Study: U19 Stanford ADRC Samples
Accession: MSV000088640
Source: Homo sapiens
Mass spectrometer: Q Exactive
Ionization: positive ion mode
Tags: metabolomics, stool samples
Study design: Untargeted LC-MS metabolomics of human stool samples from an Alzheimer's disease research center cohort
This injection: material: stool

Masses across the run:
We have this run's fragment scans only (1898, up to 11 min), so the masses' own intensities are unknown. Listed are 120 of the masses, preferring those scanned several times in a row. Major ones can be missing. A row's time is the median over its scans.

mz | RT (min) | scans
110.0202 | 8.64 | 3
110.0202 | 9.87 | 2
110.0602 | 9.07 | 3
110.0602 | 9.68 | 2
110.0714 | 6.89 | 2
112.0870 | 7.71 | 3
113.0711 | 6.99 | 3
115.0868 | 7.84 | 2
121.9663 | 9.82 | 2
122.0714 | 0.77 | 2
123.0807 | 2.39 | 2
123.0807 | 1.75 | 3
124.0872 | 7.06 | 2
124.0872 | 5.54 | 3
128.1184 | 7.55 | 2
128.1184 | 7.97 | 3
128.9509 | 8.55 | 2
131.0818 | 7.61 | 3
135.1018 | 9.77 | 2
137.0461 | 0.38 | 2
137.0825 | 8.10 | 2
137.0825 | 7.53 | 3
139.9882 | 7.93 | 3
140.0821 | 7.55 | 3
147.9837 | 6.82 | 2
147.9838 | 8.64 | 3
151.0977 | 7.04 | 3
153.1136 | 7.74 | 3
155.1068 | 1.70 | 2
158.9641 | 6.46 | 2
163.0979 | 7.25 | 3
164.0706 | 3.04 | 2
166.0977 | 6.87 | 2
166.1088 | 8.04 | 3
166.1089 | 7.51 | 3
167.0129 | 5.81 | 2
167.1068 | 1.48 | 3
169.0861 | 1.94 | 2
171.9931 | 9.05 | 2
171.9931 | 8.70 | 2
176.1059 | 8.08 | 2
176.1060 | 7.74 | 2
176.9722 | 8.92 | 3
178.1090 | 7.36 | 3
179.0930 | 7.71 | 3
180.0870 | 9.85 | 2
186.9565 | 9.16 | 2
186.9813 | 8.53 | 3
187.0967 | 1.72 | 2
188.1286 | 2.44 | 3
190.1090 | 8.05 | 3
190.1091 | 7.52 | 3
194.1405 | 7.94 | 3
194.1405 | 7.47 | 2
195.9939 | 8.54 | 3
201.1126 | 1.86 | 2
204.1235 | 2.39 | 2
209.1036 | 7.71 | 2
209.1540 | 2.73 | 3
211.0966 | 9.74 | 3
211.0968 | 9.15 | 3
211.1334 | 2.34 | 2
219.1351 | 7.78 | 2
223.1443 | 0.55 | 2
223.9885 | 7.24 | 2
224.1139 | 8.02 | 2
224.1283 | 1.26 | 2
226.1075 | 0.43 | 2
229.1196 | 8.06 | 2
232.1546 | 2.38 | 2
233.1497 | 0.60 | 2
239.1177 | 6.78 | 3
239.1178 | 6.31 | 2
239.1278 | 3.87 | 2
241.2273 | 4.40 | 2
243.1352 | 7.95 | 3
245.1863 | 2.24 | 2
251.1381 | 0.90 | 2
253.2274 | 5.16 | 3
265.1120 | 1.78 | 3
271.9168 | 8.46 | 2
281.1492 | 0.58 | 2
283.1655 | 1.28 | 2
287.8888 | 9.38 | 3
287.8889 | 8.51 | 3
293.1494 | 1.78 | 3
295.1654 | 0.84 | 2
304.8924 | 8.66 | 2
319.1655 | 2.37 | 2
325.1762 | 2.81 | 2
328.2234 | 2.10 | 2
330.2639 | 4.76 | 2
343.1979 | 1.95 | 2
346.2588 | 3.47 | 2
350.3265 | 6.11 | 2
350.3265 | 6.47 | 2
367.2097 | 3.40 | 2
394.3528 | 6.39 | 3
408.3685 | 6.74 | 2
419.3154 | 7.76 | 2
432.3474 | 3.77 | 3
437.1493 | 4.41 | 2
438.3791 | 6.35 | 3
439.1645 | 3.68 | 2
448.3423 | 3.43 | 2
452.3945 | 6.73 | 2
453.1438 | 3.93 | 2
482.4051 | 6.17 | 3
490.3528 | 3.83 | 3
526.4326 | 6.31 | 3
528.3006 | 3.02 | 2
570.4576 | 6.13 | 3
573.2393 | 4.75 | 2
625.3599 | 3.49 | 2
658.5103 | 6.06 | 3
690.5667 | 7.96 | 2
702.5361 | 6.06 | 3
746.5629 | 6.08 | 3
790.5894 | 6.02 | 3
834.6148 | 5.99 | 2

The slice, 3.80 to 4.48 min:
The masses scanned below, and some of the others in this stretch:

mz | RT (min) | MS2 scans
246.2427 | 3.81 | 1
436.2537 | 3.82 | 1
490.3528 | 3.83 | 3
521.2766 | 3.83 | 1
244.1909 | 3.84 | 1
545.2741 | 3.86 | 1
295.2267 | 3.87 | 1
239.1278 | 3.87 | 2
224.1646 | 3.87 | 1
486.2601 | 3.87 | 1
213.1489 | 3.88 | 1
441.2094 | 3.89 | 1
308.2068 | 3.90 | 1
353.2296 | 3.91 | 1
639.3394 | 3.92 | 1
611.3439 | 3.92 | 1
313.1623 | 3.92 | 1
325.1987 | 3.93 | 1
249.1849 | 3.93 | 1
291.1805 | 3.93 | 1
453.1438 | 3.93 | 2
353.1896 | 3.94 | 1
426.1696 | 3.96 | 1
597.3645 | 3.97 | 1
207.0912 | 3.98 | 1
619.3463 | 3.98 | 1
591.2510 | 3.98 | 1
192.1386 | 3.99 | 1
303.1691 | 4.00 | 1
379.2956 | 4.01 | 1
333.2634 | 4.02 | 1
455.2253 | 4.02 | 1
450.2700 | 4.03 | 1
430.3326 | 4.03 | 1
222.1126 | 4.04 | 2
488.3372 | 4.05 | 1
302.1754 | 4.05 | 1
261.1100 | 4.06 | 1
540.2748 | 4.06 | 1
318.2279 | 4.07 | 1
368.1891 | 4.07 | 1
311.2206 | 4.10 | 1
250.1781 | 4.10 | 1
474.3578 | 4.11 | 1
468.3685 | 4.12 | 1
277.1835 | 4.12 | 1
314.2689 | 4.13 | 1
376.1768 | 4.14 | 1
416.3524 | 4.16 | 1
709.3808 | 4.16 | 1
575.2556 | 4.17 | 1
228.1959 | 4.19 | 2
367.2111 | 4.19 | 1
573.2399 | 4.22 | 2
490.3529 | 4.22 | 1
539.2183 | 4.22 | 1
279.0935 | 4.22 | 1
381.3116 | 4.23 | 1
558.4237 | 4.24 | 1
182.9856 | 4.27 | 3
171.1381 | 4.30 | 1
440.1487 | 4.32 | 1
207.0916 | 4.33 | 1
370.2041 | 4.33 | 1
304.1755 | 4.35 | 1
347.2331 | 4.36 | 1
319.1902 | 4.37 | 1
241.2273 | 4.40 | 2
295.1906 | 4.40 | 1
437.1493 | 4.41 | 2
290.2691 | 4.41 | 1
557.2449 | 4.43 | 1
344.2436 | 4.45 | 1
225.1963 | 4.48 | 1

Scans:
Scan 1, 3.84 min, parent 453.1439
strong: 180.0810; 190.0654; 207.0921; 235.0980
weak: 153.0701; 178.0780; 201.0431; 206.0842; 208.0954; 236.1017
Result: Ion formula C22H22ClN6O3+; adduct and structure open.
Annotated peaks: m/z 153.0701 C12H9+ | m/z 180.0810 C13H10N+ | m/z 190.0654 C14H8N+ | m/z 201.0431 C8H10ClN2O2+ | m/z 206.0842 C14H10N2+• | m/z 207.0921 C14H11N2+ | m/z 235.0980 C14H11N4+

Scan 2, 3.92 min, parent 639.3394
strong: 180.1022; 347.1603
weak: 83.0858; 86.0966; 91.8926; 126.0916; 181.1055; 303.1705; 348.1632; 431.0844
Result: Likely formula C34H46N4O8 ([M+H]+, ion C34H47N4O8+). A better scan would help confirm this.
Annotated peaks: m/z 126.0916 C7H12NO+ | m/z 180.1022 C10H14NO2+ | m/z 303.1705 C17H23N2O3+ | m/z 347.1603 C18H23N2O5+

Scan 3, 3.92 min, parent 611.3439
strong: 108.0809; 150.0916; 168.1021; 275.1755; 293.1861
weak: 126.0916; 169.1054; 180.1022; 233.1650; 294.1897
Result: Ion formula probably C33H47N4O7+. Likely class: Tetrapyrroles and derivatives.
Annotated peaks: m/z 108.0809 C7H10N+ | m/z 126.0916 C7H12NO+ | m/z 150.0916 C9H12NO+ | m/z 168.1021 C9H14NO2+ | m/z 180.1022 C10H14NO2+ | m/z 275.1755 C16H23N2O2+ | m/z 293.1861 C16H25N2O3+

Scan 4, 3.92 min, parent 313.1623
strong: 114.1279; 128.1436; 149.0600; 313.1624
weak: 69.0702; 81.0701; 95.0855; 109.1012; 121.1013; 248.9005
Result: Ion formula C14H26NaO6+; adduct and structure open. Another ion of the same compound would help confirm this. Much of the strong signal is not assigned to this ion.

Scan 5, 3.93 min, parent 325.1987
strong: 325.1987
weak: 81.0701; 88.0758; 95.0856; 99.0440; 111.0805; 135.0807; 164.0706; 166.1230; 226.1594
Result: Likely formula C16H30O5 ([M+Na]+, ion C16H30NaO5+). Another ion of the same compound would help confirm this.
Annotated peaks: m/z 81.0701 C6H9+ | m/z 95.0856 C7H11+ | m/z 99.0440 C5H7O2+ | m/z 111.0805 C7H11O+ | m/z 135.0807 C9H11O+ | m/z 325.1987 C16H30NaO5+ (precursor)

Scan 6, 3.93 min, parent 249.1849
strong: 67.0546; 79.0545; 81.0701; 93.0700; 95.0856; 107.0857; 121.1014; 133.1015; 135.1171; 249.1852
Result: Ion formula C16H25O2+; adduct and structure open.
Annotated peaks: m/z 67.0546 C5H7+ | m/z 79.0545 C6H7+ | m/z 81.0701 C6H9+ | m/z 93.0700 C7H9+ | m/z 95.0856 C7H11+ | m/z 107.0857 C8H11+ | m/z 121.1014 C9H13+ | m/z 133.1015 C10H13+ | m/z 135.1171 C10H15+ | m/z 249.1852 C16H25O2+ (precursor)

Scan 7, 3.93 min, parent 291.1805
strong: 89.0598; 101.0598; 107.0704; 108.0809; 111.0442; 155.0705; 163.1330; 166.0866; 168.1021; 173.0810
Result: Ion formula probably C14H27O6+. Another ion of the same compound would help confirm this.
Annotated peaks: m/z 89.0598 C4H9O2+ | m/z 101.0598 C5H9O2+ | m/z 107.0704 C4H11O3+ | m/z 111.0442 C6H7O2+ | m/z 155.0705 C8H11O3+ | m/z 163.1330 C8H19O3+ | m/z 173.0810 C8H13O4+

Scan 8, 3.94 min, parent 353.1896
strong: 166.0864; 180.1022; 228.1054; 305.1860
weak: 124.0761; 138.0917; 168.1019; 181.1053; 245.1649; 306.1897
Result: Mass differences fit CH4S to 305.1860. Tentative formulas, best first: C18H29N2O3S+, score 0.55. Top candidate: [M+H]+ of C18H28N2O3S. Under C18H29N2O3S+: fragment formulas: 305.1860 C17H25N2O3+, 245.1649 C15H21N2O+, 228.1054 C11H18NO2S+, 180.1022 C10H14NO2+, 168.1019 C9H14NO2+, 166.0864 C9H12NO2+, 138.0917 C8H12NO+, 124.0761 C7H10NO+. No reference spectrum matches.

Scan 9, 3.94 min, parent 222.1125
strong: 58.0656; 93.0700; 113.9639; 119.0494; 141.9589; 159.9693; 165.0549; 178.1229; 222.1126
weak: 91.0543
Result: Ion formula probably C12H16NO3+.

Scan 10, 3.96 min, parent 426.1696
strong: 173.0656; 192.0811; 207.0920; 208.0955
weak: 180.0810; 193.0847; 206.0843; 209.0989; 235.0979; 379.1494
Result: No formula scored well. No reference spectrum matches. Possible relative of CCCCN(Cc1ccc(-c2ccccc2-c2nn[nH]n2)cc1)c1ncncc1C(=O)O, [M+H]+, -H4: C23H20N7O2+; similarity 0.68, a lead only.

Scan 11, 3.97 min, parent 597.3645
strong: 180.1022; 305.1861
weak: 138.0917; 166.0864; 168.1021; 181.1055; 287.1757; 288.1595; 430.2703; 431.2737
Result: [M+H]+ of C33H48N4O6; best candidate, uncertain: Stercobilinogen, CCC1C(=O)NC(Cc2[nH]c(Cc3[nH]c(CC4NC(=O)C(C)C4CC)c(C)c3CCC(=O)O)c(CCC(=O)O)c2C)C1C. Likely class: Tetrapyrroles and derivatives.
Chance of each structure for C33H48N4O6 [M+H]+: Stercobilinogen, CCC1C(=O)NC(Cc2[nH]c(Cc3[nH]c(CC4NC(=O)C(C)C4CC)c(C)c3CCC(=O)O)c(CCC(=O)O)c2C)C1C, p=0.60 | none of these, p=0.40
Annotated peaks: m/z 138.0917 C8H12NO+ | m/z 166.0864 C9H12NO2+ | m/z 168.1021 C9H14NO2+ | m/z 180.1022 C10H14NO2+ | m/z 287.1757 C17H23N2O2+ | m/z 305.1861 C17H25N2O3+ | m/z 430.2703 C24H36N3O4+

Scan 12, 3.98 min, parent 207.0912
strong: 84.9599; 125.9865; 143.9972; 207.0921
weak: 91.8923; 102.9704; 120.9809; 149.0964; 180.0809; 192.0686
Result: Ion formula probably C14H11N2+. Possibly formed in the source. Much of the strong signal is not assigned to this ion.

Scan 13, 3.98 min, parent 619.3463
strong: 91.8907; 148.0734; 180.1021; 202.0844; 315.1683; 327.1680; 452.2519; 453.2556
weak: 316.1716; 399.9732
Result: Comes out with scan 11, and the two masses fit one molecule, C33H48N4O6, as [M+H]+ there and [M+Na]+ here. [M+Na]+ of C33H48N4O6; best candidate, uncertain: Stercobilinogen, CCC1C(=O)NC(Cc2[nH]c(Cc3[nH]c(CC4NC(=O)C(C)C4CC)c(C)c3CCC(=O)O)c(CCC(=O)O)c2C)C1C. Likely class: Tetrapyrroles and derivatives.
Chance of each structure for C33H48N4O6 [M+Na]+: Stercobilinogen, CCC1C(=O)NC(Cc2[nH]c(Cc3[nH]c(CC4NC(=O)C(C)C4CC)c(C)c3CCC(=O)O)c(CCC(=O)O)c2C)C1C, p=0.69 | none of these, p=0.31
Annotated peaks: m/z 148.0734 C7H11NNaO+ | m/z 180.1021 C10H14NO2+ | m/z 202.0844 C10H13NNaO2+ | m/z 315.1683 C16H24N2NaO3+ | m/z 452.2519 C24H35N3NaO4+

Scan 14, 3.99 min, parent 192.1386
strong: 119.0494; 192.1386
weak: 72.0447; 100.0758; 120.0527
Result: Ion formula C12H18NO+; adduct and structure open. Likely class: Benzene and substituted derivatives.
Annotated peaks: m/z 100.0758 C5H10NO+ | m/z 119.0494 C8H7O+ | m/z 192.1386 C12H18NO+ (precursor)

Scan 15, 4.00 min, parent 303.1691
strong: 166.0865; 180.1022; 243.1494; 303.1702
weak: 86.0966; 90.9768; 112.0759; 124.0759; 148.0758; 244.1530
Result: Likely formula C17H22N2O3 ([M+H]+, ion C17H23N2O3+). Likely class: Tetrapyrroles and derivatives.
Chance of each structure for C17H22N2O3 [M+H]+: CCC1=C(C)C(=O)NC1=Cc1[nH]c(C)c(CCC(=O)O)c1C, p=0.15 | none of these, p=0.85
Annotated peaks: m/z 86.0966 C5H12N+ | m/z 112.0759 C6H10NO+ | m/z 124.0759 C7H10NO+ | m/z 148.0758 C9H10NO+ | m/z 166.0865 C9H12NO2+ | m/z 180.1022 C10H14NO2+ | m/z 243.1494 C15H19N2O+ | m/z 303.1702 C17H23N2O3+ (precursor)

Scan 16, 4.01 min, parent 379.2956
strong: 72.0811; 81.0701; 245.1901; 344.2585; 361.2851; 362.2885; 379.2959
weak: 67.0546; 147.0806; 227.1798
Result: Likely formula C22H38N2O3 ([M+H]+, ion C22H39N2O3+).
Annotated peaks: m/z 67.0546 C5H7+ | m/z 72.0811 C4H10N+ | m/z 81.0701 C6H9+ | m/z 147.0806 C10H11O+ | m/z 245.1901 C17H25O+ | m/z 344.2585 C22H34NO2+ | m/z 361.2851 C22H37N2O2+ | m/z 379.2959 C22H39N2O3+ (precursor)

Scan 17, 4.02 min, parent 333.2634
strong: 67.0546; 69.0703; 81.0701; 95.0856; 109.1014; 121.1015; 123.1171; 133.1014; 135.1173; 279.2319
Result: Likely formula C18H36O5 ([M+H]+, ion C18H37O5+). Likely class: Fatty Acyls.
Chance of each structure for C18H36O5 [M+H]+: CCCCCC(O)C(O)CC(O)CCCCCCCCC(=O)O (in silico), p=0.05 | 9,10,13-trihydroxystearic acid, CCCCCC(O)CCC(O)C(O)CCCCCCCC(=O)O, p=0.04 | 9,12,13-trihydroxyoctadecanoic acid, CCCCCC(O)C(O)CCC(O)CCCCCCCC(=O)O (in silico), p=0.03 | none of these, p=0.88
Annotated peaks: m/z 67.0546 C5H7+ | m/z 69.0703 C5H9+ | m/z 81.0701 C6H9+ | m/z 95.0856 C7H11+ | m/z 109.1014 C8H13+ | m/z 121.1015 C9H13+ | m/z 123.1171 C9H15+ | m/z 133.1014 C10H13+ | m/z 135.1173 C10H15+ | m/z 279.2319 C18H31O2+

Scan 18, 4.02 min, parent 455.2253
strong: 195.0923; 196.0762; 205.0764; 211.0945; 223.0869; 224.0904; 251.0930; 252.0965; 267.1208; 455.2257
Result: Ion formula C21H36NaO9+; adduct and structure open. A better scan would help confirm this. Much of the strong signal is not assigned to this ion.

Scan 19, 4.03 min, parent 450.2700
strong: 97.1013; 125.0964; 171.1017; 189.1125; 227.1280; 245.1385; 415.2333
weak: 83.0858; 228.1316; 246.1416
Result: Ion formula probably C21H40NO9+.
Annotated peaks: m/z 83.0858 C6H11+ | m/z 97.1013 C7H13+ | m/z 125.0964 C8H13O+ | m/z 171.1017 C9H15O3+ | m/z 189.1125 C9H17O4+ | m/z 227.1280 C12H19O4+ | m/z 245.1385 C12H21O5+ | m/z 415.2333 C21H35O8+

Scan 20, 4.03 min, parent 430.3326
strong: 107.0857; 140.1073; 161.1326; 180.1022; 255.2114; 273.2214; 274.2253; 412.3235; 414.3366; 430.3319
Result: Ion formula C27H44NO3+; adduct and structure open. Likely class: Steroids and steroid derivatives.
Annotated peaks: m/z 107.0857 C8H11+ | m/z 140.1073 C8H14NO+ | m/z 161.1326 C12H17+ | m/z 180.1022 C10H14NO2+ | m/z 255.2114 C19H27+ | m/z 273.2214 C19H29O+ | m/z 430.3319 C27H44NO3+ (precursor)

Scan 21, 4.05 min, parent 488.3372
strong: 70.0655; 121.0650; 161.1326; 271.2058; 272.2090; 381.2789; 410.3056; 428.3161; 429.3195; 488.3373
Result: Ion formula C29H46NO5+; adduct and structure open. Likely class: Steroids and steroid derivatives.
Annotated peaks: m/z 70.0655 C4H8N+ | m/z 121.0650 C8H9O+ | m/z 161.1326 C12H17+ | m/z 271.2058 C19H27O+ | m/z 381.2789 C26H37O2+ | m/z 410.3056 C27H40NO2+ | m/z 428.3161 C27H42NO3+ | m/z 488.3373 C29H46NO5+ (precursor)

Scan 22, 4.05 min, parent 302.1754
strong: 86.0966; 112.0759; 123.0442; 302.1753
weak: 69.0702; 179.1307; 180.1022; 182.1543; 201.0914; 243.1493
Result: Likely formula C18H23NO3 ([M+H]+, ion C18H24NO3+).
Chance of each structure for C18H23NO3 [M+H]+: O=C(C=CC=CCCc1ccc(O)c(O)c1)N1CCCCC1 (in silico), p=0.19 | none of these, p=0.81
Annotated peaks: m/z 69.0702 C5H9+ | m/z 86.0966 C5H12N+ | m/z 112.0759 C6H10NO+ | m/z 123.0442 C7H7O2+ | m/z 180.1022 C10H14NO2+ | m/z 182.1543 C11H20NO+ | m/z 201.0914 C13H13O2+ | m/z 302.1753 C18H24NO3+ (precursor)

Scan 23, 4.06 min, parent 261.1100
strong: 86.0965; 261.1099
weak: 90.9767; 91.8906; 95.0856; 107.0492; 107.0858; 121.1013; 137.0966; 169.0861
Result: Fragments with one fitting formula: 137.0966 C9H13O+, 121.1013 C9H13+, 107.0858 C8H11+, 107.0492 C7H7O+, 95.0856 C7H11+, 86.0965 C5H12N+. Commonly read as 86.0965 (leucine or isoleucine immonium), though other structures fit. No formula scored well. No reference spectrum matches.

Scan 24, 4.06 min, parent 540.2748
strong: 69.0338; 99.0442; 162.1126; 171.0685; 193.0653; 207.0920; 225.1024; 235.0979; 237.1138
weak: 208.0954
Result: Fragments with one fitting formula: 162.1126 C7H16NO3+, 99.0442 C5H7O2+, 69.0338 C4H5O+. No formula scored well. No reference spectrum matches.

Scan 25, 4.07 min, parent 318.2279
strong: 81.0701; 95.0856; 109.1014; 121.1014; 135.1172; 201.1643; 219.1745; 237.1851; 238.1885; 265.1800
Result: Likely formula C16H28O5 ([M+NH4]+, ion C16H32NO5+).
Annotated peaks: m/z 81.0701 C6H9+ | m/z 95.0856 C7H11+ | m/z 109.1014 C8H13+ | m/z 121.1014 C9H13+ | m/z 135.1172 C10H15+ | m/z 201.1643 C15H21+ | m/z 219.1745 C15H23O+ | m/z 237.1851 C15H25O2+ | m/z 265.1800 C16H25O3+

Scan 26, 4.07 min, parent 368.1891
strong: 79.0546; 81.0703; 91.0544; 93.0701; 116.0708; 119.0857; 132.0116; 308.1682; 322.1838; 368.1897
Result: Likely formula C19H29NO4S ([M+H]+, ion C19H30NO4S+).
Annotated peaks: m/z 79.0546 C6H7+ | m/z 81.0703 C6H9+ | m/z 91.0544 C7H7+ | m/z 93.0701 C7H9+ | m/z 116.0708 C5H10NO2+ | m/z 119.0857 C9H11+ | m/z 132.0116 C4H6NO2S+ | m/z 308.1682 C17H26NO2S+ | m/z 322.1838 C18H28NO2S+ | m/z 368.1897 C19H30NO4S+ (precursor)

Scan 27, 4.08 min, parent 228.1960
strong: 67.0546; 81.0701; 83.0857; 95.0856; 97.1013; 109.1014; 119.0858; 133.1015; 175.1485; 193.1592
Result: Ion formula C13H26NO2+; adduct and structure open. Likely class: Fatty Acyls.
Annotated peaks: m/z 67.0546 C5H7+ | m/z 81.0701 C6H9+ | m/z 83.0857 C6H11+ | m/z 95.0856 C7H11+ | m/z 97.1013 C7H13+ | m/z 109.1014 C8H13+ | m/z 119.0858 C9H11+ | m/z 133.1015 C10H13+ | m/z 175.1485 C13H19+ | m/z 193.1592 C13H21O+

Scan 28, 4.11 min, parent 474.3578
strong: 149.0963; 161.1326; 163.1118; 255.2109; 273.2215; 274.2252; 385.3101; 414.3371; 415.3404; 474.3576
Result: Ion formula C29H48NO4+; adduct and structure open. Likely class: Steroids and steroid derivatives.
Annotated peaks: m/z 149.0963 C10H13O+ | m/z 161.1326 C12H17+ | m/z 163.1118 C11H15O+ | m/z 255.2109 C19H27+ | m/z 273.2215 C19H29O+ | m/z 385.3101 C26H41O2+ | m/z 414.3371 C27H44NO2+ | m/z 474.3576 C29H48NO4+ (precursor)

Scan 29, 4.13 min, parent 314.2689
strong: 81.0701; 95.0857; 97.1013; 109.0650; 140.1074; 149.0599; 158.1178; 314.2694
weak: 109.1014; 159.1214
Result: Likely formula C18H35NO3 ([M+H]+, ion C18H36NO3+).
Annotated peaks: m/z 81.0701 C6H9+ | m/z 95.0857 C7H11+ | m/z 97.1013 C7H13+ | m/z 109.0650 C7H9O+ | m/z 109.1014 C8H13+ | m/z 140.1074 C8H14NO+ | m/z 158.1178 C8H16NO2+ | m/z 314.2694 C18H36NO3+ (precursor)

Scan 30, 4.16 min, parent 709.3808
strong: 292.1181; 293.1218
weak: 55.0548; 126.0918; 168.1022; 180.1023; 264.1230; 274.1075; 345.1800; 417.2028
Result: Fragments with one fitting formula: 126.0918 C7H12NO+, 55.0548 C4H7+. No formula scored well. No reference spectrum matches.

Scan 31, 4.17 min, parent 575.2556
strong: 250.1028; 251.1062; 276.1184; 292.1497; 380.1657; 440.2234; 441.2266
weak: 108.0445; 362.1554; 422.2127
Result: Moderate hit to para-Hydroxyatorvastatin, CC(C)c1c(C(=O)Nc2ccc(O)cc2)c(-c2ccccc2)c(-c2ccc(F)cc2)n1CCC(O)CC(O)CC(=O)O; C33H35FN2O6 as [M+H]+. The formula is firmer than the structure. The isomer ortho-Hydroxyatorvastatin (CC(C)c1c(C(=O)Nc2ccccc2O)c(-c2ccccc2)c(-c2ccc(F)cc2)n1CCC(O)CC(O)CC(=O)O) fits about as well.
Annotated peaks: m/z 108.0445 C6H6NO+ | m/z 250.1028 C17H13FN+ | m/z 276.1184 C19H15FN+ | m/z 292.1497 C20H19FN+

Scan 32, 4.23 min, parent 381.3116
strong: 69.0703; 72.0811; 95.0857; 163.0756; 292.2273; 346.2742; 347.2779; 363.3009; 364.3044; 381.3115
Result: Likely formula C22H40N2O3 ([M+H]+, ion C22H41N2O3+).
Annotated peaks: m/z 69.0703 C5H9+ | m/z 72.0811 C4H10N+ | m/z 95.0857 C7H11+ | m/z 163.0756 C10H11O2+ | m/z 292.2273 C18H30NO2+ | m/z 346.2742 C22H36NO2+ | m/z 363.3009 C22H39N2O2+ | m/z 381.3115 C22H41N2O3+ (precursor)

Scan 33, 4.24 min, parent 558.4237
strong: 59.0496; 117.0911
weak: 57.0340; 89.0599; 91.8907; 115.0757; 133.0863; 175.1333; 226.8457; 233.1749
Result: C27H56O10, seen as [M+NH4]+; assigned to PPG (9), CC(O)COC(C)COC(C)COC(C)COC(C)COC(C)COC(C)COC(C)COC(C)CO. Likely class: Organooxygen compounds.
Chance of each structure for C27H56O10 [M+NH4]+: PPG (9), CC(O)COC(C)COC(C)COC(C)COC(C)COC(C)COC(C)COC(C)COC(C)CO, p=0.95 | none of these, p=0.05
Annotated peaks: m/z 57.0340 C3H5O+ | m/z 59.0496 C3H7O+ | m/z 89.0599 C4H9O2+ from *COC(C)CO | m/z 115.0757 C6H11O2+ | m/z 117.0911 C6H13O2+ | m/z 133.0863 C6H13O3+ | m/z 175.1333 C9H19O3+ | m/z 233.1749 C12H25O4+

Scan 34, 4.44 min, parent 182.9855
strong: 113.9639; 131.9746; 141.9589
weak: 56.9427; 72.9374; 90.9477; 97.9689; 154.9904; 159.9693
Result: Reads as inorganic or metal-containing ion.

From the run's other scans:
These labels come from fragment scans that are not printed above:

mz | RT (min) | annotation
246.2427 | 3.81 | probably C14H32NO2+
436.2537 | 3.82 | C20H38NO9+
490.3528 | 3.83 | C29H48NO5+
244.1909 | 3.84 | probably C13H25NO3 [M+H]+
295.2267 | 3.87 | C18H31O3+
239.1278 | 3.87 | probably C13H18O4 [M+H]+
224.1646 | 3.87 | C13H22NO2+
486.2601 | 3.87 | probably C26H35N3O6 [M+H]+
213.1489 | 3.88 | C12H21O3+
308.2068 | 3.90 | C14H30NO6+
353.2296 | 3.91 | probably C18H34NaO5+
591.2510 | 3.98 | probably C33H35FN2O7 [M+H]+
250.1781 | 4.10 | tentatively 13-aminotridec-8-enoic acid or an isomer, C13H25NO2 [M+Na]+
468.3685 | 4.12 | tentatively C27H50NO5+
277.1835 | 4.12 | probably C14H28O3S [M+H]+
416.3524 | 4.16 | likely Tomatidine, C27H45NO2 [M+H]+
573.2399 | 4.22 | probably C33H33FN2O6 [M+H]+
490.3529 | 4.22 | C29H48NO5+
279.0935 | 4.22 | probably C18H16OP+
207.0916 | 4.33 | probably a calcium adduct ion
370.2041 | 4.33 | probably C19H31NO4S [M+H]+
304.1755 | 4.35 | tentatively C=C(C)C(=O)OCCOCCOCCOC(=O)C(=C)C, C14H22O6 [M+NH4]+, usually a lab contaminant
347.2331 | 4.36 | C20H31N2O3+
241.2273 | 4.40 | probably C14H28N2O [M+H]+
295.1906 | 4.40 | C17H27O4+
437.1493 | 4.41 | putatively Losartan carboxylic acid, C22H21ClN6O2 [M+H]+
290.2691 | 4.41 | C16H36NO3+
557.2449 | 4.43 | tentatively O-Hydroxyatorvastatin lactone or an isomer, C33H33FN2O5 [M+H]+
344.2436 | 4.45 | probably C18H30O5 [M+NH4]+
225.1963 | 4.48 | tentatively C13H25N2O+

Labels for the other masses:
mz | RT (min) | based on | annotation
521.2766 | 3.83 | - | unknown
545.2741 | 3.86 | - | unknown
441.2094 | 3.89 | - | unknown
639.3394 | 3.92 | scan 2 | probably C34H46N4O8 [M+H]+
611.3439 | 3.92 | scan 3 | tentatively C33H47N4O7+
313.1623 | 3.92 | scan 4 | probably C14H26NaO6+ (the spectrum may be mixed)
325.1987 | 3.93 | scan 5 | probably C16H30O5 [M+Na]+
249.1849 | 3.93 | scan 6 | C16H25O2+
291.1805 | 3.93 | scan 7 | tentatively C14H27O6+
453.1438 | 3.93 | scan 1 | C22H22ClN6O3+
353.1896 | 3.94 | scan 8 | unknown
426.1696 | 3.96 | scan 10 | unknown
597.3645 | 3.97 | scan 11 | tentatively Stercobilinogen, C33H48N4O6 [M+H]+
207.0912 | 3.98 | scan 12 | tentatively C14H11N2+ (the spectrum may be mixed)
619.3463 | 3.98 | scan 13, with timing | probably [M+Na]+ of the molecule that gives 597.3645 (tentatively Stercobilinogen)
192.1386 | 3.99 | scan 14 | C12H18NO+
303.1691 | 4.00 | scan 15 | probably C17H22N2O3 [M+H]+
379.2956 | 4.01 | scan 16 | probably C22H38N2O3 [M+H]+
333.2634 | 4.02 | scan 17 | probably C18H36O5 [M+H]+
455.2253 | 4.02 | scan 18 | probably C21H36NaO9+ (the spectrum may be mixed)
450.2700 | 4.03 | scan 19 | tentatively C21H40NO9+
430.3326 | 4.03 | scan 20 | C27H44NO3+
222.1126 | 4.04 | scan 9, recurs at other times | tentatively C12H16NO3+ (perhaps background, or a peak's tail)
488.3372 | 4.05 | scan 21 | C29H46NO5+
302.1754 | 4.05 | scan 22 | probably C18H23NO3 [M+H]+
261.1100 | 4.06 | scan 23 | unknown
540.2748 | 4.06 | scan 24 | unknown
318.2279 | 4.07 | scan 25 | probably C16H28O5 [M+NH4]+
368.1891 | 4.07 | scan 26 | probably C19H29NO4S [M+H]+
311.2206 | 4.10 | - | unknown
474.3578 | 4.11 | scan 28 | C29H48NO4+
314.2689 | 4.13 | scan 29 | probably C18H35NO3 [M+H]+
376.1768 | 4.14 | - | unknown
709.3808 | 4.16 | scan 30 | unknown
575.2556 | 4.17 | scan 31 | tentatively para-Hydroxyatorvastatin or an isomer, C33H35FN2O6 [M+H]+
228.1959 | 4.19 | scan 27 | C13H26NO2+
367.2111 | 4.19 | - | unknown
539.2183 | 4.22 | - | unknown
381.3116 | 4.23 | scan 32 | probably C22H40N2O3 [M+H]+
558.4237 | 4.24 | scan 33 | PPG (9), C27H56O10 [M+NH4]+, usually a lab contaminant
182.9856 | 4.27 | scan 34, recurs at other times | probably an inorganic or metal-containing ion (perhaps background, or a peak's tail)
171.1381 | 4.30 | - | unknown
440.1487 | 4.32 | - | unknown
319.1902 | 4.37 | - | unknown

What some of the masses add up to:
- At 3.97 min, 2 masses probably come from one molecule, tentatively Stercobilinogen (C33H48N4O6): 597.3645 [M+H]+ and 619.3463 [M+Na]+.